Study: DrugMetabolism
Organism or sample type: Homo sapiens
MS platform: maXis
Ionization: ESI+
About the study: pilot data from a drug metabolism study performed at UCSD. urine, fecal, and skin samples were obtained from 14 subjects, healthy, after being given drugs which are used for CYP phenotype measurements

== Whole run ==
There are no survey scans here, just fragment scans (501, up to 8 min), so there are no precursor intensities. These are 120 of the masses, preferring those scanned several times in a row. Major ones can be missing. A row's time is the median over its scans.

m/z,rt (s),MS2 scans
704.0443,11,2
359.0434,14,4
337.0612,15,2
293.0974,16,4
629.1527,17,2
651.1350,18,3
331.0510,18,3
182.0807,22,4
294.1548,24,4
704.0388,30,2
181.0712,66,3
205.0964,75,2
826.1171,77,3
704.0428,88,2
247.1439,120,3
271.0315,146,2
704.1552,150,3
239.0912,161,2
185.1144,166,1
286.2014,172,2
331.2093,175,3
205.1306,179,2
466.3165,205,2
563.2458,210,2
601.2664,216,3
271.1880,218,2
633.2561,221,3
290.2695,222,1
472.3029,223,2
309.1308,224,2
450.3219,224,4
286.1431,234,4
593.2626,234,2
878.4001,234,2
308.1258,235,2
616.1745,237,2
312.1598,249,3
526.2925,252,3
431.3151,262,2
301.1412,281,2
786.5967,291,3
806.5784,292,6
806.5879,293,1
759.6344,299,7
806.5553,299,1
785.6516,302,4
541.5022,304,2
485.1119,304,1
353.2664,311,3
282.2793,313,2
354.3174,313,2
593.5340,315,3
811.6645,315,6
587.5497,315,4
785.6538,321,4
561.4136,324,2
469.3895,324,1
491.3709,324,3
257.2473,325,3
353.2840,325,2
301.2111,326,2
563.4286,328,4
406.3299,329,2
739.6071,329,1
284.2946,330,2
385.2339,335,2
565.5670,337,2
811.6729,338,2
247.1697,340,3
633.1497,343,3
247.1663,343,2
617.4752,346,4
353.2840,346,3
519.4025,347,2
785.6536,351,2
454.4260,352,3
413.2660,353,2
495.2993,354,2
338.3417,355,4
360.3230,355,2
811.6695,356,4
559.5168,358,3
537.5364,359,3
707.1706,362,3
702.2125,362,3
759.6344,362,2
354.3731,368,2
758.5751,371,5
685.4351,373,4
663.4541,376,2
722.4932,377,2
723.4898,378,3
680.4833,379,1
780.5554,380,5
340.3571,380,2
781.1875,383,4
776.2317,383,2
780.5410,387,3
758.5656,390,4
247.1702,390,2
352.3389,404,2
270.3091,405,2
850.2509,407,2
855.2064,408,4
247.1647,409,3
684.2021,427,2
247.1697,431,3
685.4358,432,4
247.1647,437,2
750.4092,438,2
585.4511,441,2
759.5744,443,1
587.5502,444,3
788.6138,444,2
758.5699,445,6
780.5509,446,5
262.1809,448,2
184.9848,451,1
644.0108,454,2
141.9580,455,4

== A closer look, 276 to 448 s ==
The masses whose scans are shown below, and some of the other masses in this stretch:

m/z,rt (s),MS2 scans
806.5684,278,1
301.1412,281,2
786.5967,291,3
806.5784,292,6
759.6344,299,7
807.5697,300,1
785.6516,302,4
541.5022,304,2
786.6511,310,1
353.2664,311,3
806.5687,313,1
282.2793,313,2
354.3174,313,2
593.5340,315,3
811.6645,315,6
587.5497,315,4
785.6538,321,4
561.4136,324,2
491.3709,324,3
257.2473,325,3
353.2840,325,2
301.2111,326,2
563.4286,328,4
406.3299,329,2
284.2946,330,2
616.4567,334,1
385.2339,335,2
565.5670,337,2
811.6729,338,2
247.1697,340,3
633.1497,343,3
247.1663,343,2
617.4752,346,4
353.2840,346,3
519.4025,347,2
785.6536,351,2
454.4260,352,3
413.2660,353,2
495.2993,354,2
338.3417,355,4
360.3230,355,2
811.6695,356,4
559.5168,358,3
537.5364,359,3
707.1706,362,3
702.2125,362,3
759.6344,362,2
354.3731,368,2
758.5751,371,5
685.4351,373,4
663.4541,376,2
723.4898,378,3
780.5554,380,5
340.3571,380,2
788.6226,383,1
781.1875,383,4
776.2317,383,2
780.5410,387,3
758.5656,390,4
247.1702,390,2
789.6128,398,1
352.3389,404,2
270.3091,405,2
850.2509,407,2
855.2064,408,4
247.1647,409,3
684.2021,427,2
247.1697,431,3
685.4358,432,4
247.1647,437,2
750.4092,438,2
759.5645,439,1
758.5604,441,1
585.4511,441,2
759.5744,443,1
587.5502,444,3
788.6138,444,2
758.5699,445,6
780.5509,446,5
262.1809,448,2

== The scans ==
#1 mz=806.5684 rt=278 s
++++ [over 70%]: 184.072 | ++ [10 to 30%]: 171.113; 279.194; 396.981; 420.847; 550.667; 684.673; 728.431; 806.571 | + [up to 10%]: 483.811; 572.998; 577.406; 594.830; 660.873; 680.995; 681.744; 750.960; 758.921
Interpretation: phosphatidylcholine; PC 38:6; C46H80NO8P; [M+H]+.
Peaks: 184.072 C5H15NO4P+ | 279.194 C17H27O3+ | 806.571 precursor

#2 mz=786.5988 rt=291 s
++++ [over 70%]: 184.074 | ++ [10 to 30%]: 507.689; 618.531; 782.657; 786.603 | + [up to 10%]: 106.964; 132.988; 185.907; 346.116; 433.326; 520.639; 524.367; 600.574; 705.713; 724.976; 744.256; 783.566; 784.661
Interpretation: [M+H]+ of PC 36:2, C44H84NO8P (rule-based lipid annotation).
Peaks: 433.326 C27H45O4+ | 524.367 C26H55NO7P+ | 786.603 precursor

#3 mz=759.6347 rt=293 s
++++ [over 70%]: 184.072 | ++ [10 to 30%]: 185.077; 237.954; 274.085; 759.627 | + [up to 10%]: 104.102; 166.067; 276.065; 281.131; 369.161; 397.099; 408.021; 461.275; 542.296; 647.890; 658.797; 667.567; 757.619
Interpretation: sphingomyelin; SM 38:1;O2; C43H87N2O6P; [M+H]+.
Peaks: 184.072 C5H15NO4P+ | 667.567 C36H80N2O6P+ (C7H8 lost) | 759.627 precursor

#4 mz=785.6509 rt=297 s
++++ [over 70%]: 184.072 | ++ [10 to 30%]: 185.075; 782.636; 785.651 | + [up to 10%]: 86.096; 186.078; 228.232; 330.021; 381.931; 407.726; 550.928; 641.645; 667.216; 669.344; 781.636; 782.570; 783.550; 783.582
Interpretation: SM 40:2;O2, C45H89N2O6P, [M+H]+; sphingomyelin by its class-specific fragments. Sum composition; the individual chains are not resolved.
Peaks: 184.072 C5H15NO4P+ | 228.232 C14H30NO+ | 785.651 precursor

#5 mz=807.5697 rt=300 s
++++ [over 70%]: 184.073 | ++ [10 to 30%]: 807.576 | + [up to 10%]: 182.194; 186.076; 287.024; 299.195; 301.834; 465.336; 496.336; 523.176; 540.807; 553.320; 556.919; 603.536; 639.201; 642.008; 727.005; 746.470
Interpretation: A weak lead: PC 38:6, C46H80NO8P, [M+H]+. The selected precursor is its M+1 isotope peak. (p = 0.52)

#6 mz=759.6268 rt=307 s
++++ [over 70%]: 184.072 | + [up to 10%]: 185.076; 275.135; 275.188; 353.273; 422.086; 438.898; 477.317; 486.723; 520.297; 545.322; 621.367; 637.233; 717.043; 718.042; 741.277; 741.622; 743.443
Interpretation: Ion formula probably C43H86N2O6P+. The selected precursor is its M+2 isotope peak. (p = 0.52)

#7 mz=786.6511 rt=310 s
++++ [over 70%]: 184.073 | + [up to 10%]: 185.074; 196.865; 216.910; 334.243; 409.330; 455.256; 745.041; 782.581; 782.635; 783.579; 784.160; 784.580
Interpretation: Ion formula probably C45H90N2O6P+. The selected precursor is its M+1 isotope peak. (p = 0.66)

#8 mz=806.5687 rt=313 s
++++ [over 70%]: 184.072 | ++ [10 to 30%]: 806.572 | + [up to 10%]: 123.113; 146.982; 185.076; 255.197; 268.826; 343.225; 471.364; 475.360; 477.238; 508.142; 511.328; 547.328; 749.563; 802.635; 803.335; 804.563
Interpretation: Likely the lipid PC 38:6 (C46H80NO8P, [M+H]+). (p = 0.74).
Peaks: 146.982 C4H4O4P+ | 184.072 C5H15NO4P+ | 806.572 precursor

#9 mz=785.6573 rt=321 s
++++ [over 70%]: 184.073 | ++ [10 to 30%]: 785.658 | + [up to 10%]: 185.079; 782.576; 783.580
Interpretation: Lipid SM 40:2;O2 (C45H89N2O6P, [M+H]+); chains and positions are not fixed. (p = 0.94).
Peaks: 184.073 C5H15NO4P+ | 785.658 precursor

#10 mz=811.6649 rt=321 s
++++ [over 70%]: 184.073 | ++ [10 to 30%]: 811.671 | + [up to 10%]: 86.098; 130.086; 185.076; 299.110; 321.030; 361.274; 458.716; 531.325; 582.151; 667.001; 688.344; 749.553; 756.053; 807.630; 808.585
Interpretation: Lipid: SM 42:3;O2 (C47H91N2O6P, [M+H]+).
Peaks: 184.073 C5H15NO4P+ | 811.671 precursor

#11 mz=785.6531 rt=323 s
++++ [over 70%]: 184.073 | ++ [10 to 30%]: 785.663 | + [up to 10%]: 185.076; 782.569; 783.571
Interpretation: Fragments are those of a sphingomyelin. Mass fits SM 40:2;O2, C45H89N2O6P, as [M+H]+.
Peaks: 184.073 C5H15NO4P+

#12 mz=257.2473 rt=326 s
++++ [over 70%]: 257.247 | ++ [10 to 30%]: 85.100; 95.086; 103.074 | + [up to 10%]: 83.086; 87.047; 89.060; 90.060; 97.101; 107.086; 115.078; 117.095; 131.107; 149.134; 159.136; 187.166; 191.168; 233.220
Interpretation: C16H33O2+; most likely C16H32O2 as [M+H]+. No structure assigned. (p = 0.93). Likely class: Fatty Acyls.
Candidates for C16H32O2 [M+H]+, with the chance of each: 0.32 Methyl pentadecanoate, CCCCCCCCCCCCCCC(=O)OC | 0.68 not listed
Peaks: 83.086 C6H11+ | 85.100 C6H13+ | 95.086 C7H11+ | 97.101 C7H13+ | 103.074 C5H11O2+ | 107.086 C8H11+ | 131.107 C7H15O2+ | 159.136 C9H19O2+ (C7H14 lost) | 257.247 precursor

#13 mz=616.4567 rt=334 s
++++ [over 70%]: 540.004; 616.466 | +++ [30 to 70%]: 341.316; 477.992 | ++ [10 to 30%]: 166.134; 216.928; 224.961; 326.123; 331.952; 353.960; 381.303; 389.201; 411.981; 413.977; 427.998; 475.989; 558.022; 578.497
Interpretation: Ion formula probably C36H64NaO6+. The selected precursor is its M+1 isotope peak.

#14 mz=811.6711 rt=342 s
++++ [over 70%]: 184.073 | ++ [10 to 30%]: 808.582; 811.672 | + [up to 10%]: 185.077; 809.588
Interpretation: Lipid: SM 42:3;O2 (C47H91N2O6P, [M+H]+). Sum composition; the individual chains are not resolved.
Peaks: 184.073 C5H15NO4P+ | 811.672 precursor

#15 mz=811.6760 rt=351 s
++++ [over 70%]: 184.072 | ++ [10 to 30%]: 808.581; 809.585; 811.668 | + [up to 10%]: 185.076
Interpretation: C47H92N2O6P+; most likely C47H91N2O6P as [M+H]+. No structure assigned. (p = 0.98). Likely class: Sphingolipids.
Peaks: 184.072 C5H15NO4P+ | 811.668 precursor

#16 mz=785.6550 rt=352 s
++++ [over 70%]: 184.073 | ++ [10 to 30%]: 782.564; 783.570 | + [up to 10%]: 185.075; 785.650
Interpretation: Lipid: SM 40:2;O2 (C45H89N2O6P, [M+H]+).
Peaks: 184.073 C5H15NO4P+ | 785.650 precursor

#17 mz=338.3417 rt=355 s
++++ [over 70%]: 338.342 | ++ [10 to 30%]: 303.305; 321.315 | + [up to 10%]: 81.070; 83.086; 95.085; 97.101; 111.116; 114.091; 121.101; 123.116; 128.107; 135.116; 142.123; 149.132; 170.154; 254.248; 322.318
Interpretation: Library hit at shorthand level: FA 22:1 amide | C22H43NO | [M+H]+.
Peaks: 81.070 C6H9+ | 83.086 C6H11+ | 95.085 C7H11+ | 97.101 C7H13+ | 111.116 C8H15+ | 114.091 C6H12NO+ | 121.101 C9H13+ | 123.116 C9H15+ | 128.107 C7H14NO+ | 135.116 C10H15+ | 142.123 C8H16NO+ | 149.132 C11H17+ | 170.154 C10H20NO+ | 254.248 C16H32NO+ (C6H12 lost) | 303.305 C22H39+ (H2O + NH3 lost) | 321.315 C22H41O+ (NH3 lost) | 338.342 precursor

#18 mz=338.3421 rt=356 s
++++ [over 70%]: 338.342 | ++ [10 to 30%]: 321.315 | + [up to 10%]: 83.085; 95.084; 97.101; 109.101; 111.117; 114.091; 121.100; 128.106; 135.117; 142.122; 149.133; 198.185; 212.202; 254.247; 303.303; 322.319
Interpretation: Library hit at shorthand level: FA 22:1 amide | C22H43NO | [M+H]+. Double-bond position and branching are not determined.
Peaks: 83.085 C6H11+ | 95.084 C7H11+ | 97.101 C7H13+ | 109.101 C8H13+ | 111.117 C8H15+ | 114.091 C6H12NO+ | 121.100 C9H13+ | 128.106 C7H14NO+ | 135.117 C10H15+ | 142.122 C8H16NO+ | 149.133 C11H17+ | 198.185 C12H24NO+ | 212.202 C13H26NO+ | 254.247 C16H32NO+ (C6H12 lost) | 303.303 C22H39+ (H2O + NH3 lost) | 321.315 C22H41O+ (NH3 lost) | 338.342 precursor

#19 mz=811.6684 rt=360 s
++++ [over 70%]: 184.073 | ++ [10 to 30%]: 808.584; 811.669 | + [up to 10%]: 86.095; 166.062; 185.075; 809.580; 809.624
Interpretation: Lipid: SM 42:3;O2 (C47H91N2O6P, [M+H]+).

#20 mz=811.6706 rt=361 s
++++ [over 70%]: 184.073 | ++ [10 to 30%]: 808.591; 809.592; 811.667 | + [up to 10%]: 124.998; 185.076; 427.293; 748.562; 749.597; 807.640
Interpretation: sphingomyelin; SM 42:3;O2; C47H91N2O6P; [M+H]+.

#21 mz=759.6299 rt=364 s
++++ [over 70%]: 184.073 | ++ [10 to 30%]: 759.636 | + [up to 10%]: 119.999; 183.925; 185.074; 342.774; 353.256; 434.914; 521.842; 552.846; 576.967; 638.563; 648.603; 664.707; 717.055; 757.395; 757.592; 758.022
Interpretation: C43H88N2O6P+; most likely C43H87N2O6P as [M+H]+. No structure assigned. A better scan would help confirm this. (p = 0.83).
Peaks: 184.073 C5H15NO4P+ | 759.636 precursor

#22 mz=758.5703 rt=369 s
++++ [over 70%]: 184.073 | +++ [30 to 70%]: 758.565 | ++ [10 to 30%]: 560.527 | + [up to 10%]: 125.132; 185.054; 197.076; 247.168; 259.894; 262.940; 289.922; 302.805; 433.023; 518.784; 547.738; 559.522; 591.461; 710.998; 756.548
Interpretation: [M+H]+ of PC 34:2, C42H80NO8P (rule-based lipid annotation).
Peaks: 125.132 C9H17+ | 184.073 C5H15NO4P+ | 247.168 C16H23O2+ | 758.565 precursor

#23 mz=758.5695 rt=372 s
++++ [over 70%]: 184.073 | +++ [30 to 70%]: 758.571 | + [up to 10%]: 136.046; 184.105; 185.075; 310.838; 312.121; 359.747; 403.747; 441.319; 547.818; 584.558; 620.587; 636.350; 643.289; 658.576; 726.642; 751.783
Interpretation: [M+H]+ of PC 34:2, C42H80NO8P (rule-based lipid annotation).
Peaks: 184.073 C5H15NO4P+ | 658.576 C42H76NO4+ | 758.571 precursor

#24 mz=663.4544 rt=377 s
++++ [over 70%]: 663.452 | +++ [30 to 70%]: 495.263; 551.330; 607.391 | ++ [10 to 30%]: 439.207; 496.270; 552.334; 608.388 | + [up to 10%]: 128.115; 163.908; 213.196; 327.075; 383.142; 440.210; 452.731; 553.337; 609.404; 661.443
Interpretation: C42H63O4P, [M+H]+: Tris(2,4-di-tert-butylphenyl)phosphate or an isomer (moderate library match). CC(C)(C)c1ccc(OP(=O)(Oc2ccc(C(C)(C)C)cc2C(C)(C)C)Oc2ccc(C(C)(C)C)cc2C(C)(C)C)c(C(C)(C)C)c1.
Peaks: 327.075 C18H16O4P+ | 383.142 C22H24O4P+ | 495.263 C30H40O4P+ | 551.330 C34H48O4P+ | 607.391 C38H56O4P+ (C4H8 lost) | 609.404 C38H58O4P+ (C4H6 lost) | 663.452 precursor

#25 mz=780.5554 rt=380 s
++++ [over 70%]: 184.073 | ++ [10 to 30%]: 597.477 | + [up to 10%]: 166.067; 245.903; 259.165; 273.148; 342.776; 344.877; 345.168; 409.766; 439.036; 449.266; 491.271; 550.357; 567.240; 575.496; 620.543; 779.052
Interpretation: Fragments are those of a phosphatidylcholine. Mass fits PC 36:5, C44H78NO8P, as [M+H]+.
Peaks: 184.073 C5H15NO4P+ | 273.148 C17H21O3+ | 449.266 C22H42O7P+ | 491.271 C24H44O8P+

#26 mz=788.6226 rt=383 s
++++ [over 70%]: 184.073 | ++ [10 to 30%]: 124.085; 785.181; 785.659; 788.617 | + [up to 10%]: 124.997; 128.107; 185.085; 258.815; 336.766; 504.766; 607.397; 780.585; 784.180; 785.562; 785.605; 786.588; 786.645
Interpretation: C44H87NO8P+; most likely C44H86NO8P as [M+H]+. No structure assigned. A better scan would help confirm this. (p = 0.78).
Peaks: 128.107 C7H14NO+ | 184.073 C5H15NO4P+ | 788.617 precursor

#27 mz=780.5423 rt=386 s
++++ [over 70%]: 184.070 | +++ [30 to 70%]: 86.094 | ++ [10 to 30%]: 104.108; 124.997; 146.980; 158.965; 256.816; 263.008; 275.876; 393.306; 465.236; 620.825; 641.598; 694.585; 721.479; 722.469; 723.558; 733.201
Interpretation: Composition C42H80NNaO8P+; not identified further. (p = 0.93). Likely class: Glycerophospholipids. This ion alone may not settle the call.
Peaks: 86.094 C5H12N+ | 104.108 C5H14NO+ | 146.980 C2H5NaO4P+ | 465.236 C23H39NaO6P+ | 721.479 C39H71NaO8P+ (C3H9N lost) | 722.469 C38H70NNaO8P+ (C4H10 lost)

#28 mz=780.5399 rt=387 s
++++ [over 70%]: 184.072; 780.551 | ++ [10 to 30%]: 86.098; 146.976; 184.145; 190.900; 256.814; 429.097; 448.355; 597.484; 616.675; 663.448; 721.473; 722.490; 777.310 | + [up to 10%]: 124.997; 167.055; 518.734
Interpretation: Low-mass fragments fit 86.098 C5H12N+.

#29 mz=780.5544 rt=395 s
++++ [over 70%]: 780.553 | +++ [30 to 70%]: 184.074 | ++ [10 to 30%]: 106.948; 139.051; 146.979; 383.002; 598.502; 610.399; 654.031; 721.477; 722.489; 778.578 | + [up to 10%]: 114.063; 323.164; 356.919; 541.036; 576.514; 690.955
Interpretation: Ion formula probably C42H80NNaO8P+. This ion alone may not settle the call.

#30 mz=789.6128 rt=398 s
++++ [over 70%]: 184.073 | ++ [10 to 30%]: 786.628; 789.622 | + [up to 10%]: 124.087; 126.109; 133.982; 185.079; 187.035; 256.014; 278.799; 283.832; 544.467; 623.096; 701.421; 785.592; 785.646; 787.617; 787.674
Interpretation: Ion formula probably C43H86N2O8P+.
Peaks: 184.073 C5H15NO4P+

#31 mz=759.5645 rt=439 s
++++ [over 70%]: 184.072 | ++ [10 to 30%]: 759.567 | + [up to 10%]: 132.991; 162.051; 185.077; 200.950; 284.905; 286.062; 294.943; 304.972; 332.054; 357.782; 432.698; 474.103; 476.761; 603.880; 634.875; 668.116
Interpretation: Ion formula probably C41H80N2O8P+.
Peaks: 184.072 C5H15NO4P+ | 759.567 precursor

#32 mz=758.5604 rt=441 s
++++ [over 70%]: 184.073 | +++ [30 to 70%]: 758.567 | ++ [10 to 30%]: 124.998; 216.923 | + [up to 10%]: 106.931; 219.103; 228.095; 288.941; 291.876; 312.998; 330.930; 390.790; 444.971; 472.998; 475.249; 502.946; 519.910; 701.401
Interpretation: C42H81NO8P+; most likely C42H80NO8P as [M+H]+. No structure assigned. A better scan would help confirm this. (p = 0.85).
Peaks: 124.998 C2H6O4P+ | 758.567 precursor

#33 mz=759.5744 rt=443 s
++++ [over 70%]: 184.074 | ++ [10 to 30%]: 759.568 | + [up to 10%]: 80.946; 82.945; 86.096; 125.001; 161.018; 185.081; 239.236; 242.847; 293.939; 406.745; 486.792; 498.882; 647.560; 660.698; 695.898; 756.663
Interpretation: Likely the lipid PC 34:2 (C42H80NO8P, [M+H]+). The selected precursor is its M+1 isotope peak. (p = 0.87)

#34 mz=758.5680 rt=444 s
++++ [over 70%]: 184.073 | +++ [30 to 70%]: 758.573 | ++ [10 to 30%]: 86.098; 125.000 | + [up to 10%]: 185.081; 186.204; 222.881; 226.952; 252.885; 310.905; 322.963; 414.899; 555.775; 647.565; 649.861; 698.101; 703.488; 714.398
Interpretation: phosphatidylcholine; PC 34:2; C42H80NO8P; [M+H]+. Sum composition; the individual chains are not resolved.
Peaks: 86.098 C5H12N+ | 125.000 C2H6O4P+ | 185.081 C9H13O4+ | 758.573 precursor

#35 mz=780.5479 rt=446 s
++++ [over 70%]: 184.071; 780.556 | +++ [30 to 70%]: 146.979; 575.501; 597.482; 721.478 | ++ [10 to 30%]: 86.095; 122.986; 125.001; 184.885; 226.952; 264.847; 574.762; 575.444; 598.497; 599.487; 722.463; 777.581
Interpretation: Appears at about the same time as scan 34, and together they fit one molecule, C42H80NO8P, as [M+H]+ there and [M+Na]+ here. That would make the ion C42H80NNaO8P+.

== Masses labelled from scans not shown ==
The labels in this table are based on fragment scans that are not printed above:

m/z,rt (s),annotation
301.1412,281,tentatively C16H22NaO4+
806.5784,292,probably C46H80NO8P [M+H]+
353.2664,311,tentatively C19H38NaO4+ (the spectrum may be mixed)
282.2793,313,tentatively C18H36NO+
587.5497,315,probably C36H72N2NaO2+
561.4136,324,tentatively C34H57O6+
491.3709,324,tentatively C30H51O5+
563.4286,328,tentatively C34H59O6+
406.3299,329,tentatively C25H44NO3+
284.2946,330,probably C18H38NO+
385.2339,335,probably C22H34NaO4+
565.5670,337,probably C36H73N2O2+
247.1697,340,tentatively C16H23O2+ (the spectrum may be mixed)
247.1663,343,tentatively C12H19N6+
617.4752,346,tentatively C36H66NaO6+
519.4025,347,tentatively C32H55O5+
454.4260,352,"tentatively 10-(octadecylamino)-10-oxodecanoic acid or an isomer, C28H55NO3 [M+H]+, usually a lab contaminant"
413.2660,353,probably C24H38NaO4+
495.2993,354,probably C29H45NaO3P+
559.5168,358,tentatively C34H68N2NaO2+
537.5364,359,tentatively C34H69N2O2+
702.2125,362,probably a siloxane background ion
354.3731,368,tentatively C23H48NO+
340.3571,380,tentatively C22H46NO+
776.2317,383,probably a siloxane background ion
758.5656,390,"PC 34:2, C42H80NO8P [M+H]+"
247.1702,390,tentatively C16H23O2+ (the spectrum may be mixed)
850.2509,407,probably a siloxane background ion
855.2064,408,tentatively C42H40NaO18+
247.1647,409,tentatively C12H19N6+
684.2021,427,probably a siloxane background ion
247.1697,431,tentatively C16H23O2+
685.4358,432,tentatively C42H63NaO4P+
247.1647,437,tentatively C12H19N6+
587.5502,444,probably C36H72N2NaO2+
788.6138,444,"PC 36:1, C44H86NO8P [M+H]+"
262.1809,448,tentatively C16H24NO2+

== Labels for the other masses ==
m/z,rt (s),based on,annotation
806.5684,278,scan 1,"PC 38:6, C46H80NO8P [M+H]+"
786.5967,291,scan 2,"PC 36:2, C44H84NO8P [M+H]+"
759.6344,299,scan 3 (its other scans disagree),"SM 38:1;O2, C43H87N2O6P [M+H]+"
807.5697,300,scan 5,perhaps an isotope peak of C46H81NO8P+
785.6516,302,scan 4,"SM 40:2;O2, C45H89N2O6P [M+H]+"
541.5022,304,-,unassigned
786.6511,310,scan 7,perhaps an isotope peak of C45H90N2O6P+
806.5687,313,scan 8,"likely PC 38:6, C46H80NO8P [M+H]+"
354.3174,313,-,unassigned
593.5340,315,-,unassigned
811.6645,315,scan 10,"SM 42:3;O2, C47H91N2O6P [M+H]+"
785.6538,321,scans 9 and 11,"SM 40:2;O2, C45H89N2O6P [M+H]+"
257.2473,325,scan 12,probably C16H32O2 [M+H]+
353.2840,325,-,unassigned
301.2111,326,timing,probably [M+2Na-H]+ of the molecule that gives 257.2473 (C16H32O2)
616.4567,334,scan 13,perhaps an isotope peak of C36H64NaO6+
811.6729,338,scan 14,"SM 42:3;O2, C47H91N2O6P [M+H]+"
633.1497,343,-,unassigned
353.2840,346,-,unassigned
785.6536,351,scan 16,"SM 40:2;O2, C45H89N2O6P [M+H]+"
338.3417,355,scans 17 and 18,"putatively FA 22:1 amide, C22H43NO [M+H]+, usually a lab contaminant"
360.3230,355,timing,"probably [M+Na]+ of the molecule that gives 338.3417 (putatively FA 22:1 amide), usually a lab contaminant"
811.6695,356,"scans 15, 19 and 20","SM 42:3;O2, C47H91N2O6P [M+H]+"
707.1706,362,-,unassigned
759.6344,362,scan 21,probably C43H87N2O6P [M+H]+
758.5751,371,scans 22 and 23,"PC 34:2, C42H80NO8P [M+H]+"
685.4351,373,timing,"probably [M+Na]+ of the molecule that gives 663.4541 (tentatively Tris(2,4-di-tert-butylphenyl)phosphate or an isomer), usually a lab contaminant"
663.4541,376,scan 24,"tentatively Tris(2,4-di-tert-butylphenyl)phosphate or an isomer, C42H63O4P [M+H]+, usually a lab contaminant"
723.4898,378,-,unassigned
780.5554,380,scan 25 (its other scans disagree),"PC 36:5, C44H78NO8P [M+H]+"
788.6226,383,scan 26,probably C44H86NO8P [M+H]+
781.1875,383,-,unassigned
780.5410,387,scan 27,probably C42H80NNaO8P+
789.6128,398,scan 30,tentatively C43H86N2O8P+
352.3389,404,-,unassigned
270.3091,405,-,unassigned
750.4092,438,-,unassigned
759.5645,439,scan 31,tentatively C41H80N2O8P+
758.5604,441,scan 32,probably C42H80NO8P [M+H]+
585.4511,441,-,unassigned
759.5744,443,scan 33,perhaps an isotope peak of C42H81NO8P+
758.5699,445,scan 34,"PC 34:2, C42H80NO8P [M+H]+"
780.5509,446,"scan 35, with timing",probably [M+Na]+ of the molecule that gives 758.5699 (PC 34:2)

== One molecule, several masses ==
- At 325 s, 2 masses probably come from one molecule, C16H32O2: 257.2473 [M+H]+ and 301.2111 [M+2Na-H]+.
- At 355 s, 2 masses probably come from one molecule, putatively FA 22:1 amide (C22H43NO), usually a lab contaminant: 338.3417 [M+H]+ and 360.3230 [M+Na]+.
- At 376 s, 2 masses probably come from one molecule, tentatively Tris(2,4-di-tert-butylphenyl)phosphate or an isomer (C42H63O4P), usually a lab contaminant: 663.4541 [M+H]+ and 685.4351 [M+Na]+.
- At 445 s, 2 masses probably come from one molecule, PC 34:2 (C42H80NO8P): 758.5699 [M+H]+ and 780.5509 [M+Na]+.